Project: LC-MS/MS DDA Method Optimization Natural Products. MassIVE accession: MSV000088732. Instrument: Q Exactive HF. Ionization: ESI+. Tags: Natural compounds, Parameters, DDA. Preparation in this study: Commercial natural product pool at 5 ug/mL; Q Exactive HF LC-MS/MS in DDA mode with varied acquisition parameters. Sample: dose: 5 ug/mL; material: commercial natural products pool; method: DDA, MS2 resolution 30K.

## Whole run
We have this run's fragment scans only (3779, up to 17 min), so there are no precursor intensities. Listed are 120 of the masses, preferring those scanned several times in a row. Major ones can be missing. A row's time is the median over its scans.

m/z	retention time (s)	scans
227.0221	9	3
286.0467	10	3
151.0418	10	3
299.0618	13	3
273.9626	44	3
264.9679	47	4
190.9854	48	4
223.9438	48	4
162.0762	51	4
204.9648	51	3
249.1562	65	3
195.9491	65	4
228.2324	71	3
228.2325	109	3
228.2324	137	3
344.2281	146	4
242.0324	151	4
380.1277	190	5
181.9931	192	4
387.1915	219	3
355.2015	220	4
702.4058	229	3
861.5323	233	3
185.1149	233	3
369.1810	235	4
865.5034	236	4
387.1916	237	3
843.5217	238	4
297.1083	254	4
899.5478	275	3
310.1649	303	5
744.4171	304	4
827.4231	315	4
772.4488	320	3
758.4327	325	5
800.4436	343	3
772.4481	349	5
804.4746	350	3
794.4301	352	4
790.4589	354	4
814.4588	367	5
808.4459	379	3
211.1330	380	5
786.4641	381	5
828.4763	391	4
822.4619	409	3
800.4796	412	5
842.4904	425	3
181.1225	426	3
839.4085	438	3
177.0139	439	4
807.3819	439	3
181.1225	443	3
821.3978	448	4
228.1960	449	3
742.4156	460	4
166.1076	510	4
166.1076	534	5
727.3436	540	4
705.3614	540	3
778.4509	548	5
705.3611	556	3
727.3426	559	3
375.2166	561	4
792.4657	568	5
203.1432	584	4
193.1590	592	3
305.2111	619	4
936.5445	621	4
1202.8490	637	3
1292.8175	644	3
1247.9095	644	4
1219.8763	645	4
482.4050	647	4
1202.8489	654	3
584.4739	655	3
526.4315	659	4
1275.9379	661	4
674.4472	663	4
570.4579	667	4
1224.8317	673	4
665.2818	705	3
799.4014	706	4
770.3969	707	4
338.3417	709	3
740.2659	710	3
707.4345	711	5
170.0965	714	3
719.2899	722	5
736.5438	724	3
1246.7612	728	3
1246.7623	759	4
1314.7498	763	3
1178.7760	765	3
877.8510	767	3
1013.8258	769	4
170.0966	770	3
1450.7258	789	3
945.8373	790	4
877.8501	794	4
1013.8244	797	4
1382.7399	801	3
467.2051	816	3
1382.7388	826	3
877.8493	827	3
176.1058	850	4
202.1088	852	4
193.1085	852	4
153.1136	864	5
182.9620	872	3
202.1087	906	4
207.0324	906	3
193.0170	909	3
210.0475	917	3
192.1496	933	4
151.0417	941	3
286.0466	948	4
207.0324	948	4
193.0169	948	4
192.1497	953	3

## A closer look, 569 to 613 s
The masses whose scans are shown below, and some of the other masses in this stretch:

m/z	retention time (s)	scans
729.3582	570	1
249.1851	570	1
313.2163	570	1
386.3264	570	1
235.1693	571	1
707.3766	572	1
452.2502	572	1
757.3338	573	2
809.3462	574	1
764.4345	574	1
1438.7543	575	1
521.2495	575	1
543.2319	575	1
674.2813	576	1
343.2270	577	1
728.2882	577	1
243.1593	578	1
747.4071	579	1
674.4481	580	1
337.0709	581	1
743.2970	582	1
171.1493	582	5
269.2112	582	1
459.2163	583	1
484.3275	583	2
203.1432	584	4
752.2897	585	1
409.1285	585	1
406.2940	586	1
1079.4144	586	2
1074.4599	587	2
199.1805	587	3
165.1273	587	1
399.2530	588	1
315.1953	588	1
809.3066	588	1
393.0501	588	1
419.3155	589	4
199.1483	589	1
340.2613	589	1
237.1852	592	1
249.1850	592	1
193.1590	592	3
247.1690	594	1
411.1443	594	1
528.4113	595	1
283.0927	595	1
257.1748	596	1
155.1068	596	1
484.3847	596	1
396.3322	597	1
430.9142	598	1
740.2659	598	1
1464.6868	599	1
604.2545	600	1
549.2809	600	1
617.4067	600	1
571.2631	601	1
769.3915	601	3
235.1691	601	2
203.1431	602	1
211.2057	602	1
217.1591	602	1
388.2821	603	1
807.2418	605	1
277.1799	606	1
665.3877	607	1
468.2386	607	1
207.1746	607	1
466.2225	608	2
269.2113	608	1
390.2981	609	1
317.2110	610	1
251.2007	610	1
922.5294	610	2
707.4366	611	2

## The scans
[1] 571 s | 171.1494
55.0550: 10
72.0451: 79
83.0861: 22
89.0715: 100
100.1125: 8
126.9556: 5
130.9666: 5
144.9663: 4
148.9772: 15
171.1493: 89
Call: Likely formula C9H18N2O ([M+H]+, ion C9H19N2O+).
Ranked candidates for C9H18N2O [M+H]+:
- 3-Cyclohexyl-1,1-dimethylurea, CN(C)C(=O)NC1CCCCC1, p=0.29
- other, p=0.71
Annotated peaks:
- m/z 55.0550 C4H7+
- m/z 72.0451 C3H6NO+
- m/z 83.0861 C6H11+
- m/z 89.0715 C3H9N2O+
- m/z 100.1125 C6H14N+
- m/z 171.1493 C9H19N2O+ precursor

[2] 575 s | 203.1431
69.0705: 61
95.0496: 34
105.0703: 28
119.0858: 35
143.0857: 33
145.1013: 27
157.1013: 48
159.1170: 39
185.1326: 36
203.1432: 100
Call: Composition C14H19O+; not identified further.
Annotated peaks:
- m/z 69.0705 C5H9+
- m/z 95.0496 C6H7O+
- m/z 105.0703 C8H9+
- m/z 119.0858 C9H11+
- m/z 143.0857 C11H11+
- m/z 145.1013 C11H13+
- m/z 157.1013 C12H13+
- m/z 159.1170 C12H15+
- m/z 185.1326 C14H17+
- m/z 203.1432 C14H19O+ precursor

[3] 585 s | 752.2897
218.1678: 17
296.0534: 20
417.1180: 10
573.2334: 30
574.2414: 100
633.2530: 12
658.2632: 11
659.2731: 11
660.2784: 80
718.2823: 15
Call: Likely formula C37H47NO14 ([M+Na]+, ion C37H47NNaO14+).
Annotated peaks:
- m/z 218.1678 C15H22O+•
- m/z 296.0534 C14H11NNaO5+
- m/z 417.1180 C21H21O9+
- m/z 574.2414 C31H37NNaO8+
- m/z 658.2632 C35H41NNaO10+
- m/z 660.2784 C35H43NNaO10+

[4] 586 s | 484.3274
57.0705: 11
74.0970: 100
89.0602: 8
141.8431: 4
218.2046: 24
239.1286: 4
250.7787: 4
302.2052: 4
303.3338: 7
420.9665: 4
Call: Fragments with one fitting formula: 89.0602 C4H9O2+, 74.0970 C4H12N+. Candidate ion formulas, none certain: C26H46NO7+ 0.45.

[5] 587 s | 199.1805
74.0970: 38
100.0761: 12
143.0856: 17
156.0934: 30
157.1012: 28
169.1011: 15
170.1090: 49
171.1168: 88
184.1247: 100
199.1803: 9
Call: Ion formula probably C11H23N2O+.

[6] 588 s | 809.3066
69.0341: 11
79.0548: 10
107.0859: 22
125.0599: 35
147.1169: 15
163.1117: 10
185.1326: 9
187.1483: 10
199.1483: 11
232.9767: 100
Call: [M+H]+ of C41H54Cl2O12; a weak lead is CCc1c(Cl)c(O)c(Cl)c(O)c1C(=O)OC1C(C)OC(OCC2=CC=CCC(O)C(C)=CC(CC)C=C(C)C=C(C)C3CC(OC2=O)C(C)O3)C(OC)C1O or something close to it.
Annotated peaks:
- m/z 69.0341 C4H5O+
- m/z 79.0548 C6H7+
- m/z 107.0859 C8H11+
- m/z 125.0599 C7H9O2+
- m/z 147.1169 C11H15+
- m/z 163.1117 C11H15O+
- m/z 185.1326 C14H17+
- m/z 187.1483 C14H19+
- m/z 199.1483 C15H19+
- m/z 232.9767 C9H7Cl2O3+

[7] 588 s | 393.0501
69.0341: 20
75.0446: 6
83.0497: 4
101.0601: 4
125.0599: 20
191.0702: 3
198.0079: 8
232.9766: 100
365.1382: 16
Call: Likely formula C16H18Cl2O7 ([M+H]+, ion C16H19Cl2O7+).
Ranked candidates for C16H20Cl2O8 [M+H-H2O]+:
- CCc1c(Cl)c(O)c(Cl)c(O)c1C(=O)OC1C(C)OC(O)C(OC)C1O, p=0.09
- CCc1c(Cl)c(O)c(Cl)c(O)c1C(=O)OC1C(O)C(C)OC(O)C1OC, p=0.05
- other, p=0.86
Annotated peaks:
- m/z 69.0341 C4H5O+
- m/z 75.0446 C3H7O2+
- m/z 101.0601 C5H9O2+
- m/z 125.0599 C7H9O2+
- m/z 232.9766 C9H7Cl2O3+

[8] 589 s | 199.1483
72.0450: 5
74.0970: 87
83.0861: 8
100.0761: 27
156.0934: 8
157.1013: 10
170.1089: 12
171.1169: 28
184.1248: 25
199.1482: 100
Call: Ion formula probably C15H19+.

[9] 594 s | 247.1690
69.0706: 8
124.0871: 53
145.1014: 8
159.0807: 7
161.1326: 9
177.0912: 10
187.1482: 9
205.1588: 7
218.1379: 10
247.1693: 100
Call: Composition C16H23O2+; not identified further.
Annotated peaks:
- m/z 69.0706 C5H9+
- m/z 145.1014 C11H13+
- m/z 159.0807 C11H11O+
- m/z 161.1326 C12H17+
- m/z 177.0912 C11H13O2+
- m/z 187.1482 C14H19+
- m/z 205.1588 C14H21O+
- m/z 247.1693 C16H23O2+ precursor

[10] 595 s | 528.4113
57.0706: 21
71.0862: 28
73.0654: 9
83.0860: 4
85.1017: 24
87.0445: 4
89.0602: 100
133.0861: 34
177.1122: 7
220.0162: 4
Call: Likely CCCCCCCCCCOCCOCCOCCOCCOCCOCCOCCOCCO or a close isomer (C26H54O9, [M+NH4]+). Class: Organooxygen compounds.
Annotated peaks:
- m/z 57.0706 C4H9+
- m/z 71.0862 C5H11+
- m/z 73.0654 C4H9O+
- m/z 83.0860 C6H11+
- m/z 85.1017 C6H13+
- m/z 89.0602 C4H9O2+
- m/z 133.0861 C6H13O3+
- m/z 177.1122 C8H17O4+

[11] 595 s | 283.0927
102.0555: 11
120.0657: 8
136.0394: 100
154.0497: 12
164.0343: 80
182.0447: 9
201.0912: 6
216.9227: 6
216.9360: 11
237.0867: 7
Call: [M+H]+ of C12H14N2O6; a weak lead is N-(3-formamido-2-hydroxybenzoyl)-l-threonine, CC(O)C(NC(=O)c1cccc(NC=O)c1O)C(=O)O or something close to it. Class: Benzene and substituted derivatives.
Ranked candidates for C12H14N2O6 [M+H]+:
- N-(3-formamido-2-hydroxybenzoyl)-l-threonine, CC(O)C(NC(=O)c1cccc(NC=O)c1O)C(=O)O, p=0.29
- COC(=O)C(CO)NC(=O)c1cccc(NC=O)c1O, p=0.05
- CC(OC(=O)c1cccc(NC=O)c1O)C(N)C(=O)O (in silico), p=0.04
- other, p=0.62
Annotated peaks:
- m/z 102.0555 C4H8NO2+
- m/z 120.0657 C4H10NO3+
- m/z 136.0394 C7H6NO2+
- m/z 154.0497 C7H8NO3+
- m/z 164.0343 C8H6NO3+
- m/z 182.0447 C8H8NO4+
- m/z 237.0867 C11H13N2O4+

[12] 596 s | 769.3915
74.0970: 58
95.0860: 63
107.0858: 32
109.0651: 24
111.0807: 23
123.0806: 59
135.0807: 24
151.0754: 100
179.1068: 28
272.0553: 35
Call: Likely formula C41H56N2O12 ([M+H]+, ion C41H57N2O12+).
Ranked candidates for C41H56N2O12 [M+H]+:
- CCN(CC)C(=O)COc1cc2c(O)c3c(O)c(C)c4c(c13)C(=O)C(C)(OC=CC(OC)C(C)C(O)C(C)C(O)C(C)C(O)C(C)C=CC=C(C)C(=O)N2)O4, p=0.29
- CCCNCc1c2c(O)c3c(O)c(C)c4c(c3c1O)C(=O)C(C)(OC=CC(OC)C(C)C(OC(C)=O)C(C)C(O)C(C)C(O)C(C)C=CC=C(C)C(=O)N2)O4, p=0.07
- other, p=0.64
Annotated peaks:
- m/z 74.0970 C4H12N+
- m/z 95.0860 C7H11+
- m/z 107.0858 C8H11+
- m/z 109.0651 C7H9O+
- m/z 111.0807 C7H11O+
- m/z 123.0806 C8H11O+
- m/z 135.0807 C9H11O+
- m/z 151.0754 C9H11O2+
- m/z 179.1068 C11H15O2+
- m/z 272.0553 C14H10NO5+

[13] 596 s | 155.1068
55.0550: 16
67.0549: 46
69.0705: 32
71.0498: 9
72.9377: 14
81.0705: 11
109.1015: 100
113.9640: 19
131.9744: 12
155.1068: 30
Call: Likely formula C9H14O2 ([M+H]+, ion C9H15O2+).
Annotated peaks:
- m/z 55.0550 C4H7+
- m/z 67.0549 C5H7+
- m/z 69.0705 C5H9+
- m/z 71.0498 C4H7O+
- m/z 81.0705 C6H9+
- m/z 109.1015 C8H13+
- m/z 155.1068 C9H15O2+ precursor

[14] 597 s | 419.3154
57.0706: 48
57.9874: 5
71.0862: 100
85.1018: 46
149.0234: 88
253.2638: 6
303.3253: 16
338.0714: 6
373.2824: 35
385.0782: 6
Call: Likely formula C26H42O4 ([M+H]+, ion C26H43O4+). Class: Benzene and substituted derivatives.
Annotated peaks:
- m/z 57.0706 C4H9+
- m/z 71.0862 C5H11+
- m/z 85.1018 C6H13+
- m/z 149.0234 C8H5O3+

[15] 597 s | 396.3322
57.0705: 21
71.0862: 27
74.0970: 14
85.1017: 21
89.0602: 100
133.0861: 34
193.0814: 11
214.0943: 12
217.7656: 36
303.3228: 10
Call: Likely formula C20H42O6 ([M+NH4]+, ion C20H46NO6+). Class: Organooxygen compounds.
Ranked candidates for C20H42O6 [M+NH4]+:
- 2-[2-[2-[2-(2-decoxyethoxy)ethoxy]ethoxy]ethoxy]ethanol, CCCCCCCCCCOCCOCCOCCOCCOCCO, p=0.14
- CCCCCCCCC(C)OCCOCCOCCOCCOCCO, p=0.13
- CCCCCCC(C)CCOCCOCCOCCOCCOCCO, p=0.04
- CCCCCCCC(CC)OCCOCCOCCOCCOCCO, p=0.03
- other, p=0.66
Annotated peaks:
- m/z 57.0705 C4H9+
- m/z 71.0862 C5H11+
- m/z 85.1017 C6H13+
- m/z 89.0602 C4H9O2+
- m/z 133.0861 C6H13O3+

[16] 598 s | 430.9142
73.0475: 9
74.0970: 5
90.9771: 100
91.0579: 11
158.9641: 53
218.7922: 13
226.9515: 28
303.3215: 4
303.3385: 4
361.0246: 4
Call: Reads as salt cluster ion.

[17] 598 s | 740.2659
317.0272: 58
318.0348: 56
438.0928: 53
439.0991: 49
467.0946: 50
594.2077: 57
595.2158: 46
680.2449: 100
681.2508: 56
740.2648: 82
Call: Neutral losses: C2H4O2 to 680.2449, C6H10O4 to 594.2077.

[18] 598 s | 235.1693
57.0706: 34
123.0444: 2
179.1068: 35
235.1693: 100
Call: [M+H]+ of C15H22O2; best candidate, uncertain: 3,5-Ditert-butyl-4-hydroxybenzaldehyde, CC(C)(C)c1cc(C=O)cc(C(C)(C)C)c1O.
Ranked candidates for C15H22O2 [M+H]+:
- 3,5-Ditert-butyl-4-hydroxybenzaldehyde, CC(C)(C)c1cc(C=O)cc(C(C)(C)C)c1O, p=0.59
- 3,5-Di-tert-butylsalicylaldehyde, CC(C)(C)c1cc(C=O)c(O)c(C(C)(C)C)c1, p=0.06
- other, p=0.35
Annotated peaks:
- m/z 57.0706 C4H9+
- m/z 123.0444 C7H7O2+
- m/z 179.1068 C11H15O2+
- m/z 235.1693 C15H23O2+ precursor

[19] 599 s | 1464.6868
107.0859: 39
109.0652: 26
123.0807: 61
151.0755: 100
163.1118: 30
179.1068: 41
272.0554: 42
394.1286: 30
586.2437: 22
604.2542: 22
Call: Fragments with one fitting formula: 163.1118 C11H15O+, 123.0807 C8H11O+, 109.0652 C7H9O+, 107.0859 C8H11+.

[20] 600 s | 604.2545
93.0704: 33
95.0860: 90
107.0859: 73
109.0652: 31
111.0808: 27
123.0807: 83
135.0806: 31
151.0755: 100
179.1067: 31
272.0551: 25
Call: Ion formula probably C34H38NO9+.
Ranked candidates for C34H41NO11 [M+H-2H2O]+:
- Demethyl-desacetyl-rifamycin S, CC1=CC=CC(C)C(O)C(C)C(O)C(C)C(O)C(C)C(O)C=COC2(C)Oc3c(C)c(O)c4c(c3C2=O)C(=O)C=C(NC1=O)C4=O, p=0.10
- other, p=0.90
Annotated peaks:
- m/z 93.0704 C7H9+
- m/z 95.0860 C7H11+
- m/z 107.0859 C8H11+
- m/z 109.0652 C7H9O+
- m/z 111.0808 C7H11O+
- m/z 123.0807 C8H11O+
- m/z 135.0806 C9H11O+
- m/z 151.0755 C9H11O2+
- m/z 179.1067 C11H15O2+
- m/z 272.0551 C14H10NO5+

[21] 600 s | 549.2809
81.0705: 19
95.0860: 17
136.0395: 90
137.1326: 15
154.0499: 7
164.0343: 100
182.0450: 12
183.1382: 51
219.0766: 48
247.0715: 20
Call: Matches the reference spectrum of Antimycin A. Formula C28H40N2O9, ion [M+H]+, structure CCCCCCC1C(=O)OC(C)C(NC(=O)c2cccc(NC=O)c2O)C(=O)OC(C)C1OC(=O)CC(C)C. Class: Carboxylic acids and derivatives.
Annotated peaks:
- m/z 81.0705 C6H9+
- m/z 95.0860 C7H11+
- m/z 136.0395 C7H6NO2+ from *c1cccc(NC=O)c1O
- m/z 137.1326 C10H17+
- m/z 154.0499 C7H8NO3+
- m/z 164.0343 C8H6NO3+ from *C(=O)c1cccc(NC=O)c1O
- m/z 182.0450 C8H8NO4+
- m/z 183.1382 C11H19O2+
- m/z 219.0766 C11H11N2O3+
- m/z 247.0715 C12H11N2O4+

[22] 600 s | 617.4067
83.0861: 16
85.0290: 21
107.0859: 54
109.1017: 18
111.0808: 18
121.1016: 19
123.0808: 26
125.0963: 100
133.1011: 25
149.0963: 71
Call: Ion formula probably C36H57O8+.
Annotated peaks:
- m/z 83.0861 C6H11+
- m/z 85.0290 C4H5O2+
- m/z 107.0859 C8H11+
- m/z 109.1017 C8H13+
- m/z 111.0808 C7H11O+
- m/z 121.1016 C9H13+
- m/z 123.0808 C8H11O+
- m/z 125.0963 C8H13O+
- m/z 133.1011 C10H13+
- m/z 149.0963 C10H13O+

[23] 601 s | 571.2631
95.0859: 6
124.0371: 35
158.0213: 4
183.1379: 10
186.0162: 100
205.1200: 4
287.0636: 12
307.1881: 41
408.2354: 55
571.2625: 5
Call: Appears at about the same time as scan 21, and the two masses fit one molecule, C28H40N2O9, as [M+H]+ there and [M+Na]+ here. [M+Na]+ of C28H40N2O9; best candidate, uncertain: Antimycin A, CCCCCCC1C(=O)OC(C)C(NC(=O)c2cccc(NC=O)c2O)C(=O)OC(C)C1OC(=O)CC(C)C. Class: Benzene and substituted derivatives.
Ranked candidates for C28H40N2O9 [M+Na]+:
- Antimycin A, CCCCCCC1C(=O)OC(C)C(NC(=O)c2cccc(NC=O)c2O)C(=O)OC(C)C1OC(=O)CC(C)C, p=0.65
- Antimycin A1a, CCCCCCC1C(=O)OC(C)C(NC(=O)c2cccc(NC=O)c2O)C(=O)OC(C)C1OC(=O)C(C)CC, p=0.14
- CCCCCCC1C(=O)OC(C)C(NC(=O)c2cccc(NC=O)c2O)C(=O)OC(C)C1C(C)(CC)C(=O)O, p=0.03
- other, p=0.18
Annotated peaks:
- m/z 95.0859 C7H11+
- m/z 124.0371 C4H7NNaO2+
- m/z 158.0213 C7H5NNaO2+
- m/z 183.1379 C11H19O2+
- m/z 186.0162 C8H5NNaO3+
- m/z 205.1200 C11H18NaO2+
- m/z 287.0636 C12H12N2NaO5+
- m/z 307.1881 C16H28NaO4+
- m/z 408.2354 C20H35NNaO6+
- m/z 571.2625 C28H40N2NaO9+ precursor

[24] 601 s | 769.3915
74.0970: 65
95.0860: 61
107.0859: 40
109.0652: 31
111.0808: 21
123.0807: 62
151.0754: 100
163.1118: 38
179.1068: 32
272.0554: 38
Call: Likely formula C41H56N2O12 ([M+H]+, ion C41H57N2O12+).
Ranked candidates for C41H56N2O12 [M+H]+:
- CCN(CC)C(=O)COc1cc2c(O)c3c(O)c(C)c4c(c13)C(=O)C(C)(OC=CC(OC)C(C)C(O)C(C)C(O)C(C)C(O)C(C)C=CC=C(C)C(=O)N2)O4, p=0.29
- CCCNCc1c2c(O)c3c(O)c(C)c4c(c3c1O)C(=O)C(C)(OC=CC(OC)C(C)C(OC(C)=O)C(C)C(O)C(C)C(O)C(C)C=CC=C(C)C(=O)N2)O4, p=0.07
- other, p=0.64
Annotated peaks:
- m/z 74.0970 C4H12N+
- m/z 95.0860 C7H11+
- m/z 107.0859 C8H11+
- m/z 109.0652 C7H9O+
- m/z 111.0808 C7H11O+
- m/z 123.0807 C8H11O+
- m/z 151.0754 C9H11O2+
- m/z 163.1118 C11H15O+
- m/z 179.1068 C11H15O2+
- m/z 272.0554 C14H10NO5+

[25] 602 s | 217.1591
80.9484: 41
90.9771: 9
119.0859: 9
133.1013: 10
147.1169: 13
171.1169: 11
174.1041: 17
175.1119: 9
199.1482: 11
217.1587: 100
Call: Composition C15H21O+; not identified further.
Annotated peaks:
- m/z 119.0859 C9H11+
- m/z 133.1013 C10H13+
- m/z 147.1169 C11H15+
- m/z 171.1169 C13H15+
- m/z 174.1041 C12H14O+•
- m/z 175.1119 C12H15O+
- m/z 199.1482 C15H19+
- m/z 217.1587 C15H21O+ precursor

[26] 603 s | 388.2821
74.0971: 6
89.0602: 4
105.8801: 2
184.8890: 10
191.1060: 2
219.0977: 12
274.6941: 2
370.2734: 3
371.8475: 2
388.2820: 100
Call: Fragments with one fitting formula: 89.0602 C4H9O2+, 74.0971 C4H12N+.

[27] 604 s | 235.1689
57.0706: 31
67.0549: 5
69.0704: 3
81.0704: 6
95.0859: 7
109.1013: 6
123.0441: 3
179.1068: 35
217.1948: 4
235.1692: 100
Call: [M+H]+ of C15H22O2; best candidate, uncertain: 3,5-Ditert-butyl-4-hydroxybenzaldehyde, CC(C)(C)c1cc(C=O)cc(C(C)(C)C)c1O.
Ranked candidates for C15H22O2 [M+H]+:
- 3,5-Ditert-butyl-4-hydroxybenzaldehyde, CC(C)(C)c1cc(C=O)cc(C(C)(C)C)c1O, p=0.56
- 3,5-Di-tert-butylsalicylaldehyde, CC(C)(C)c1cc(C=O)c(O)c(C(C)(C)C)c1, p=0.06
- other, p=0.38
Annotated peaks:
- m/z 57.0706 C4H9+
- m/z 67.0549 C5H7+
- m/z 69.0704 C5H9+
- m/z 81.0704 C6H9+
- m/z 95.0859 C7H11+
- m/z 109.1013 C8H13+
- m/z 123.0441 C7H7O2+
- m/z 179.1068 C11H15O2+
- m/z 235.1692 C15H23O2+ precursor

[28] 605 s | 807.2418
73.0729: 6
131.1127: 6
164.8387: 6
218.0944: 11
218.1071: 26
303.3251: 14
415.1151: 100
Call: Ion formula probably C46H40NaO12+. Another ion of the same compound would help confirm this.
Annotated peaks:
- m/z 218.0944 C13H14O3+•
- m/z 415.1151 C23H20NaO6+

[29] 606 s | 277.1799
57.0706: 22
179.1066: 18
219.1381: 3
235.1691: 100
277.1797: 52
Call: [M+H]+ of C17H24O3; a weak lead is (2,6-ditert-butyl-4-formylphenyl) acetate, CC(=O)Oc1c(C(C)(C)C)cc(C=O)cc1C(C)(C)C or something close to it.
Ranked candidates for C17H24O3 [M+H]+:
- (2,6-ditert-butyl-4-formylphenyl) acetate, CC(=O)Oc1c(C(C)(C)C)cc(C=O)cc1C(C)(C)C, p=0.35
- (2,4-ditert-butyl-6-formylphenyl) acetate, CC(=O)Oc1c(C=O)cc(C(C)(C)C)cc1C(C)(C)C, p=0.05
- (3,6-ditert-butyl-2-formylphenyl) acetate, CC(=O)Oc1c(C(C)(C)C)ccc(C(C)(C)C)c1C=O, p=0.03
- CC(=O)OC=C1C=C(C(C)(C)C)C(=O)C(C(C)(C)C)=C1, p=0.03
- other, p=0.54
Annotated peaks:
- m/z 57.0706 C4H9+
- m/z 179.1066 C11H15O2+
- m/z 235.1691 C15H23O2+
- m/z 277.1797 C17H25O3+ precursor

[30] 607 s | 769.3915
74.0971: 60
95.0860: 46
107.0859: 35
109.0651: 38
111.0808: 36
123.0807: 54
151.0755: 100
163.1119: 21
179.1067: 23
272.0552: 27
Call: Likely formula C41H56N2O12 ([M+H]+, ion C41H57N2O12+).
Ranked candidates for C41H56N2O12 [M+H]+:
- CCN(CC)C(=O)COc1cc2c(O)c3c(O)c(C)c4c(c13)C(=O)C(C)(OC=CC(OC)C(C)C(O)C(C)C(O)C(C)C(O)C(C)C=CC=C(C)C(=O)N2)O4, p=0.29
- CCCNCc1c2c(O)c3c(O)c(C)c4c(c3c1O)C(=O)C(C)(OC=CC(OC)C(C)C(OC(C)=O)C(C)C(O)C(C)C(O)C(C)C=CC=C(C)C(=O)N2)O4, p=0.07
- other, p=0.64
Annotated peaks:
- m/z 74.0971 C4H12N+
- m/z 95.0860 C7H11+
- m/z 107.0859 C8H11+
- m/z 109.0651 C7H9O+
- m/z 111.0808 C7H11O+
- m/z 123.0807 C8H11O+
- m/z 151.0755 C9H11O2+
- m/z 163.1119 C11H15O+
- m/z 179.1067 C11H15O2+
- m/z 272.0552 C14H10NO5+

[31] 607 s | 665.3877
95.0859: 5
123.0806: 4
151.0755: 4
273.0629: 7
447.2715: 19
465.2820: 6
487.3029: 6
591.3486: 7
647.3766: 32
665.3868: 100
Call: [M+Na]+ of C34H58O11; a weak lead is 3-O-Demethylmonensin B, CC1CC(C)C(O)(CO)OC1C1CC(C)C(C2(C)CCC(C3(C)CCC4(CC(O)C(C)C(C(C)C(O)C(C)C(=O)O)O4)O3)O2)O1 or something close to it. Class: Fatty Acyls.
Ranked candidates for C34H58O11 [M+Na]+:
- 3-O-Demethylmonensin B, CC1CC(C)C(O)(CO)OC1C1CC(C)C(C2(C)CCC(C3(C)CCC4(CC(O)C(C)C(C(C)C(O)C(C)C(=O)O)O4)O3)O2)O1, p=0.27
- other, p=0.73
Annotated peaks:
- m/z 95.0859 C7H11+
- m/z 123.0806 C8H11O+
- m/z 151.0755 C9H11O2+
- m/z 447.2715 C24H40NaO6+
- m/z 465.2820 C24H42NaO7+
- m/z 487.3029 C27H44NaO6+
- m/z 647.3766 C34H56NaO10+
- m/z 665.3868 C34H58NaO11+ precursor

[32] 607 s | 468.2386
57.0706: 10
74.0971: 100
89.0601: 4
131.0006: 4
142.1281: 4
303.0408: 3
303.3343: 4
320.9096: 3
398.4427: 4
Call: Fragments with one fitting formula: 74.0971 C4H12N+. Candidate ion formulas, none certain: C27H34NO6+ 0.46.

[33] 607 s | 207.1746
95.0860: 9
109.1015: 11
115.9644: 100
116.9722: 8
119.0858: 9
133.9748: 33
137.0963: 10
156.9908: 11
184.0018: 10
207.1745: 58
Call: Likely formula C14H22O ([M+H]+, ion C14H23O+). Some main peaks are unassigned, so the spectrum may be mixed.

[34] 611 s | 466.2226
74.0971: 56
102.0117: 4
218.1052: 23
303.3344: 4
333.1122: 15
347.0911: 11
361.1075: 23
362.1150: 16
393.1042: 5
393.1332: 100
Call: Likely formula C27H31NO6 ([M+H]+, ion C27H32NO6+).
Annotated peaks:
- m/z 74.0971 C4H12N+
- m/z 333.1122 C21H17O4+
- m/z 362.1150 C22H18O5+•
- m/z 393.1332 C23H21O6+

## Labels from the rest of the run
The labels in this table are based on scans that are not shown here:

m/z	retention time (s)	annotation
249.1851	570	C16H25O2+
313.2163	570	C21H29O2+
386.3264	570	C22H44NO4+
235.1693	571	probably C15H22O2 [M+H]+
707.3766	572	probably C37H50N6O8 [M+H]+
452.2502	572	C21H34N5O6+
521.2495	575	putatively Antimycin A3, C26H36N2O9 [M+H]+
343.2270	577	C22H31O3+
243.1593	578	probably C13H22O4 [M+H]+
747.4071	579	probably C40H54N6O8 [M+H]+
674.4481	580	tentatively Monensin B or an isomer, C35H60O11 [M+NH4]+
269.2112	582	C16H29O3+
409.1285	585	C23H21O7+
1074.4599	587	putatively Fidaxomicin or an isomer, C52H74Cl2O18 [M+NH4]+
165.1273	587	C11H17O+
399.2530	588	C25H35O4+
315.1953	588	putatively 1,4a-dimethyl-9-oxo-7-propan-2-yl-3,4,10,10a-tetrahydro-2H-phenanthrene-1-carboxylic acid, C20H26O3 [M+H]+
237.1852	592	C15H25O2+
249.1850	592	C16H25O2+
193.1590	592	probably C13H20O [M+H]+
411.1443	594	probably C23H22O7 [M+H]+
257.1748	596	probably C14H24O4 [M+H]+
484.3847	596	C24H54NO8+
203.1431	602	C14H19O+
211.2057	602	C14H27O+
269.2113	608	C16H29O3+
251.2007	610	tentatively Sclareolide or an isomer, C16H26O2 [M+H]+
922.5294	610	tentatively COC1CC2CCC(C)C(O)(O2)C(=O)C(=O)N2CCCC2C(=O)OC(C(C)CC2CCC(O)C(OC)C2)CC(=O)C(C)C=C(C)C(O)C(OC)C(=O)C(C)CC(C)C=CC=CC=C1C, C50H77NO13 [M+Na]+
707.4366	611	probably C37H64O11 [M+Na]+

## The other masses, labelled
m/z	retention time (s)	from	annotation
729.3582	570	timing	probably [M+Na]+ of the molecule that gives 707.3766 (C37H50N6O8)
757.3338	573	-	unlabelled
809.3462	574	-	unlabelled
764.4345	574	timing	probably [M+NH4]+ of the molecule that gives 747.4071 (C40H54N6O8)
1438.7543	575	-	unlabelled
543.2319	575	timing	probably [M+Na]+ of the molecule that gives 521.2495 (putatively Antimycin A3)
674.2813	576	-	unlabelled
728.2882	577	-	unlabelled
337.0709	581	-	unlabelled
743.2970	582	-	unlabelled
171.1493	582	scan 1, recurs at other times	probably C9H18N2O [M+H]+ (perhaps background, or a peak's tail)
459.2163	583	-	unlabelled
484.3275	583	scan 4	unlabelled
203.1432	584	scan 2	C14H19O+
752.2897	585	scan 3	probably C37H47NO14 [M+Na]+
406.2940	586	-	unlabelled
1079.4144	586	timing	probably [M+Na]+ of the molecule that gives 1074.4599 (putatively Fidaxomicin or an isomer)
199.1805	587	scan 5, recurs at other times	tentatively C11H23N2O+ (perhaps background, or a peak's tail)
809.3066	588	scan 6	tentatively CCc1c(Cl)c(O)c(Cl)c(O)c1C(=O)OC1C(C)OC(OCC2=CC=CCC(O)C(C)=CC(CC)C=C(C)C=C(C)C3CC(OC2=O)C(C)O3)C(OC)C1O or an isomer, C41H54Cl2O12 [M+H]+
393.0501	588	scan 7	probably C16H18Cl2O7 [M+H]+
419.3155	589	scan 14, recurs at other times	probably C26H42O4 [M+H]+ (perhaps background, or a peak's tail)
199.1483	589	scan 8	tentatively C15H19+
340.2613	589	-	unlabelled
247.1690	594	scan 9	C16H23O2+
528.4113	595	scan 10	likely CCCCCCCCCCOCCOCCOCCOCCOCCOCCOCCOCCO or an isomer, C26H54O9 [M+NH4]+, usually a lab contaminant
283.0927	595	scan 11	tentatively N-(3-formamido-2-hydroxybenzoyl)-l-threonine or an isomer, C12H14N2O6 [M+H]+
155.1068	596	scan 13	probably C9H14O2 [M+H]+
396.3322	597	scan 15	probably C20H42O6 [M+NH4]+
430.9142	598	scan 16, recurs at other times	probably a salt cluster ion (perhaps background, or a peak's tail)
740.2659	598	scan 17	unlabelled
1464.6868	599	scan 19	unlabelled
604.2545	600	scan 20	tentatively C34H38NO9+
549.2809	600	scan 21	putatively Antimycin A, C28H40N2O9 [M+H]+
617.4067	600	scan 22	tentatively C36H57O8+
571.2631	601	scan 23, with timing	probably [M+Na]+ of the molecule that gives 549.2809 (putatively Antimycin A)
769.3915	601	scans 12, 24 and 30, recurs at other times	probably C41H56N2O12 [M+H]+ (perhaps background, or a peak's tail)
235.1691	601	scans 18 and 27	tentatively 3,5-Ditert-butyl-4-hydroxybenzaldehyde, C15H22O2 [M+H]+, usually a lab contaminant
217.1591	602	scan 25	C15H21O+
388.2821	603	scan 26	unlabelled
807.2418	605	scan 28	tentatively C46H40NaO12+
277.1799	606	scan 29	tentatively (2,6-ditert-butyl-4-formylphenyl) acetate or an isomer, C17H24O3 [M+H]+, usually a lab contaminant
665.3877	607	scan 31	tentatively 3-O-Demethylmonensin B or an isomer, C34H58O11 [M+Na]+
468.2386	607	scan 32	unlabelled
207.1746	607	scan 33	probably C14H22O [M+H]+ (the spectrum may be mixed)
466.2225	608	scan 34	probably C27H31NO6 [M+H]+
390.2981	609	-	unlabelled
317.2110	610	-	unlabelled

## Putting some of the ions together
- At 572 s, 2 masses probably come from one molecule, C37H50N6O8: 707.3766 [M+H]+ and 729.3582 [M+Na]+.
- At 575 s, 2 masses probably come from one molecule, putatively Antimycin A3 (C26H36N2O9): 521.2495 [M+H]+ and 543.2319 [M+Na]+.
- At 579 s, 2 masses probably come from one molecule, C40H54N6O8: 747.4071 [M+H]+ and 764.4345 [M+NH4]+.
- At 587 s, 2 masses probably come from one molecule, putatively Fidaxomicin or an isomer (C52H74Cl2O18): 1074.4599 [M+NH4]+ and 1079.4144 [M+Na]+.
- At 600 s, 2 masses probably come from one molecule, putatively Antimycin A (C28H40N2O9): 549.2809 [M+H]+ and 571.2631 [M+Na]+.